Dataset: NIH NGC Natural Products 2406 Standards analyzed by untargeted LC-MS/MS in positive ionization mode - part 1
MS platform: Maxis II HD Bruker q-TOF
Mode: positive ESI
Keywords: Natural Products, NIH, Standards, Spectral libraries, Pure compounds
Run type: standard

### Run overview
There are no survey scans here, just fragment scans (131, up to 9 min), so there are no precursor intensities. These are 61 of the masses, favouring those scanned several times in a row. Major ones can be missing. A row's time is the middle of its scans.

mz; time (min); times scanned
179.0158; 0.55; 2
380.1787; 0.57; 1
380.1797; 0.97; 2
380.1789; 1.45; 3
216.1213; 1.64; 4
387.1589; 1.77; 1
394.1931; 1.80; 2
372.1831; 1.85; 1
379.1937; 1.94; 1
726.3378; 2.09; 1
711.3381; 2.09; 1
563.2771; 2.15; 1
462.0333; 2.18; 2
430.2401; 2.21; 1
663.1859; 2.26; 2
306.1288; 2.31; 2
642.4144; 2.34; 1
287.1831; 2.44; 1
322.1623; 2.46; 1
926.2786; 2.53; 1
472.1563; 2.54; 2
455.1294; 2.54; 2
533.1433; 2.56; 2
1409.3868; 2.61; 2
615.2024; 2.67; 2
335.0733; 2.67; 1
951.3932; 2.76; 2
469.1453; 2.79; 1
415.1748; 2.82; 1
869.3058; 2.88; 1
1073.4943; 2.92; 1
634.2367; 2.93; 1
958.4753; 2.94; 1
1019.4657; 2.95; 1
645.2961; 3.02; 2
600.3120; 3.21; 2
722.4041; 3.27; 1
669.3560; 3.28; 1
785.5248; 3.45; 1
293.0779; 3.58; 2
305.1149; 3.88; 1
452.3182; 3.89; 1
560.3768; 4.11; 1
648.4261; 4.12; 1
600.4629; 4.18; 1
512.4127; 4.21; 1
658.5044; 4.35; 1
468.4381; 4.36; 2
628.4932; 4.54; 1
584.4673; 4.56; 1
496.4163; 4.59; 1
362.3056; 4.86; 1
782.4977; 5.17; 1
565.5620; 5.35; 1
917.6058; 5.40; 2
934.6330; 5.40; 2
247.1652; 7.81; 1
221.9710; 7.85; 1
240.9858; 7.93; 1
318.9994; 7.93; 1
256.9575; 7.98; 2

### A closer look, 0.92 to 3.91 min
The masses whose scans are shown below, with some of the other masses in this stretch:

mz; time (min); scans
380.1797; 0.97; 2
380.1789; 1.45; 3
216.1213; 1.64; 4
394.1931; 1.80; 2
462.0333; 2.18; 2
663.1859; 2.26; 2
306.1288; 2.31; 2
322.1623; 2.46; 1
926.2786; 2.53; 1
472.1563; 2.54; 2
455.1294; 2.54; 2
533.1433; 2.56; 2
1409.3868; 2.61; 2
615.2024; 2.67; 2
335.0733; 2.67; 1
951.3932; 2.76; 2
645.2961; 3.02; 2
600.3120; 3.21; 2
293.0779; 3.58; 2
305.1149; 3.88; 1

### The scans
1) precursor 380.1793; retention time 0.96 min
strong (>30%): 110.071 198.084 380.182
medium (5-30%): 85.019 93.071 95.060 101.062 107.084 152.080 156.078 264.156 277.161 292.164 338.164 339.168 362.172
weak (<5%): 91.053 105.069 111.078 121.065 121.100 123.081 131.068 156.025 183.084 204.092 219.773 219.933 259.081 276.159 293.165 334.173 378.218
Ion C18H26N3O6+, likely [M+H]+ of C18H25N3O6; structure open. Estimated probability 0.89. Likely class: Carboxylic acids and derivatives.
Annotated peaks: 91.053: C7H7+; 93.071: C7H9+; 95.060: C5H7N2+; 105.069: C8H9+; 110.071: C5H8N3+; 121.065: C8H9O+; 121.100: C9H13+; 123.081: C8H11O+; 264.156: C10H22N3O5+; 276.159: C16H22NO3+; 292.164: C15H22N3O3+ loss of C3H4O3; 334.173: C17H24N3O4+ loss of CH2O2; 362.172: C18H24N3O5+ loss of H2O; 380.182: C18H26N3O6+ precursor

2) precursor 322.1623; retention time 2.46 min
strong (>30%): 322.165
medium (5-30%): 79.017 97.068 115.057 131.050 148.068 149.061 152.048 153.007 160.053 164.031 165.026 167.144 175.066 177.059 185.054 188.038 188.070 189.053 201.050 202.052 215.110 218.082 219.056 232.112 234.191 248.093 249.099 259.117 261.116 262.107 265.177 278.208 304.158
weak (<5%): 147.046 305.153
Ion formula C15H25NNaO5+; adduct and structure open. This ion alone may not settle the call.

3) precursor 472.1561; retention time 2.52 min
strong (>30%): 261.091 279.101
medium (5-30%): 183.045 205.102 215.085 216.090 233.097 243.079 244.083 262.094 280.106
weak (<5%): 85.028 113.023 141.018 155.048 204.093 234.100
Ion C24H26NO9+, likely [M+NH4]+ of C24H22O9; structure open. Estimated probability 0.95.
Annotated peaks: 183.045: C12H7O2+; 205.102: C16H13+; 215.085: C17H11+; 233.097: C17H13O+; 243.079: C18H11O+; 261.091: C18H13O2+; 279.101: C18H15O3+
Candidates for C24H22O9 [M+NH4]+, with the chance of each: O=C(O)C1OC(Oc2cc(-c3ccccc3)c(O)c(O)c2-c2ccccc2)C(O)C(O)C1O: 0.17; Echoside C, O=C(O)C1OC(Oc2c(-c3ccccc3)cc(O)c(-c3ccccc3)c2O)C(O)C(O)C1O: 0.13; something else: 0.70

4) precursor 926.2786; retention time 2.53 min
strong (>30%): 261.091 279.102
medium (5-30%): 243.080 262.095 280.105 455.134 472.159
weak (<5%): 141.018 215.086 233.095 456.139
Appears at about the same time as scan 3, and together they fit one molecule, C24H22O9, as [M+NH4]+ there and [2M+NH4]+ here. So this ion is probably C48H48NO18+.
Annotated peaks: 243.080: C18H11O+; 261.091: C18H13O2+; 279.102: C18H15O3+; 455.134: C24H23O9+

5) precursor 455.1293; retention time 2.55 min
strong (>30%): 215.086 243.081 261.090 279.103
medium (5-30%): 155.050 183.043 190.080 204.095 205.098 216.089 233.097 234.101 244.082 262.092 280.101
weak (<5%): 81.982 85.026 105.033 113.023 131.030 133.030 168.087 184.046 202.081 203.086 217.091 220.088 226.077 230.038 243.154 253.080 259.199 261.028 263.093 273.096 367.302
Comes out with scan 3, and the two masses fit one molecule, C24H22O9, as [M+NH4]+ there and [M+H]+ here. That would make the ion C24H23O9+.
Annotated peaks: 113.023: C5H5O3+; 155.050: C11H7O+; 183.043: C12H7O2+; 215.086: C17H11+; 233.097: C17H13O+; 243.081: C18H11O+; 261.090: C18H13O2+; 279.103: C18H15O3+
Candidates for C24H22O9 [M+H]+, with the chance of each: Echoside C, O=C(O)C1OC(Oc2c(-c3ccccc3)cc(O)c(-c3ccccc3)c2O)C(O)C(O)C1O: 0.28; O=C(O)C1OC(Oc2cc(-c3ccccc3)c(O)c(O)c2-c2ccccc2)C(O)C(O)C1O: 0.10; something else: 0.62

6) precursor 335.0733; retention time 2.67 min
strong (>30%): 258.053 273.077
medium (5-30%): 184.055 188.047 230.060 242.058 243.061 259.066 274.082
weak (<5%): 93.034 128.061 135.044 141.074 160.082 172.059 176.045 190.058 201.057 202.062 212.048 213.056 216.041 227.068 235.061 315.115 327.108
[M+H]+ of C16H14O8; a weak lead is COc1cc(O)cc(C(=O)O)c1Oc1cc(C)cc(O)c1C(=O)O or something close to it. Estimated probability 0.51. Likely class: Benzene and substituted derivatives.
Annotated peaks: 135.044: C8H7O2+; 213.056: C13H9O3+; 273.077: C15H13O5+ loss of CH2O3
Candidates for C16H14O8 [M+H]+, with the chance of each: COc1cc(O)cc(C(=O)O)c1Oc1cc(C)cc(O)c1C(=O)O: 0.24; Barceloneic acid B, COc1cc(O)c(Oc2cc(C)cc(O)c2C(=O)O)c(C(=O)O)c1: 0.10; something else: 0.66

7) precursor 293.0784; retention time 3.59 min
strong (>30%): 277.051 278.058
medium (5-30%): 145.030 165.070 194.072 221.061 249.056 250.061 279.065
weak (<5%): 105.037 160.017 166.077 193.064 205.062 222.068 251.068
[M+H]+ of C18H12O4; best candidate, uncertain: karanjin, COc1c(-c2ccccc2)oc2c(ccc3occc32)c1=O. Estimated probability 0.50. Likely class: Flavonoids.
Annotated peaks: 145.030: C9H5O2+; 165.070: C13H9+; 221.061: C15H9O2+ loss of C3H4O2; 249.056: C16H9O3+ loss of C2H4O; 251.068: C16H11O3+ loss of C2H2O; 277.051: C17H9O4+ loss of CH4; 279.065: C17H11O4+ loss of CH2
Candidates for C18H12O4 [M+H]+, with the chance of each: karanjin, COc1c(-c2ccccc2)oc2c(ccc3occc32)c1=O: 0.50; 7-methoxy-8-phenylfuro[3,2-h]chromen-6-one, COc1c(-c2ccccc2)oc2c(ccc3ccoc32)c1=O: 0.13; Ponganone XI, COc1c(-c2ccccc2)oc2cc3occc3cc2c1=O: 0.09; CCc1c(C2=C=CC=C2)oc2c(cc(O)c3occc32)c1=O (in silico): 0.04; something else: 0.24

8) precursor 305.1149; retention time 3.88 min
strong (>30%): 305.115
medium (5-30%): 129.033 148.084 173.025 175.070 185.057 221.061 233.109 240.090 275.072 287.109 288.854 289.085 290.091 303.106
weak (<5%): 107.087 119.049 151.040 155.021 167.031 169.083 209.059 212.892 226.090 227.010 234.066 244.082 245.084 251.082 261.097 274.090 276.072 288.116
[M+H]+ of C20H16O3; a weak lead is 8,8-dimethyl-2-phenylpyrano[2,3-f]chromen-4-one, CC1(C)C=Cc2c(ccc3c(=O)cc(-c4ccccc4)oc23)O1 or something close to it. Estimated probability 0.58.
Annotated peaks: 107.087: C8H11+; 119.049: C8H7O+; 129.033: C9H5O+; 151.040: C8H7O3+; 209.059: C14H9O2+ loss of C6H8O; 221.061: C15H9O2+ loss of C5H8O; 275.072: C18H11O3+ loss of C2H6; 287.109: C20H15O2+ loss of H2O; 289.085: C19H13O3+ loss of CH4; 305.115: C20H17O3+ precursor
Candidates for C20H16O3 [M+H]+, with the chance of each: 8,8-dimethyl-2-phenylpyrano[2,3-f]chromen-4-one, CC1(C)C=Cc2c(ccc3c(=O)cc(-c4ccccc4)oc23)O1: 0.45; something else: 0.55

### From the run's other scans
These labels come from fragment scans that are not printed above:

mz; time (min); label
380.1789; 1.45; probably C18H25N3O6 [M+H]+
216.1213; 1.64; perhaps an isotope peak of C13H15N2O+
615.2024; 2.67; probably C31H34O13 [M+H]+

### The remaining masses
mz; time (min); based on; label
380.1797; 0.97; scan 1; probably C18H25N3O6 [M+H]+
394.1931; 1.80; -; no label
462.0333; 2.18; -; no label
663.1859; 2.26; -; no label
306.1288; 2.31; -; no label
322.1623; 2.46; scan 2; probably C15H25NNaO5+
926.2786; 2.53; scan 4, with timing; probably [2M+NH4]+ of the molecule that gives 455.1294 (C24H22O9)
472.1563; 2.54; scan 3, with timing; probably [M+NH4]+ of the molecule that gives 455.1294 (C24H22O9)
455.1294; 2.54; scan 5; probably C24H22O9 [M+H]+
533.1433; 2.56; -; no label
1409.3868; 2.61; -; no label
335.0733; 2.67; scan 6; tentatively COc1cc(O)cc(C(=O)O)c1Oc1cc(C)cc(O)c1C(=O)O or an isomer, C16H14O8 [M+H]+
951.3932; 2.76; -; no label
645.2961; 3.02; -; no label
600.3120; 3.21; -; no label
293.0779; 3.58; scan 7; tentatively karanjin, C18H12O4 [M+H]+
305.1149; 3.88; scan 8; tentatively 8,8-dimethyl-2-phenylpyrano[2,3-f]chromen-4-one or an isomer, C20H16O3 [M+H]+

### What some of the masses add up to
- At 2.54 min, 3 masses probably come from one molecule, C24H22O9: 455.1294 [M+H]+, 472.1563 [M+NH4]+ and 926.2786 [2M+NH4]+.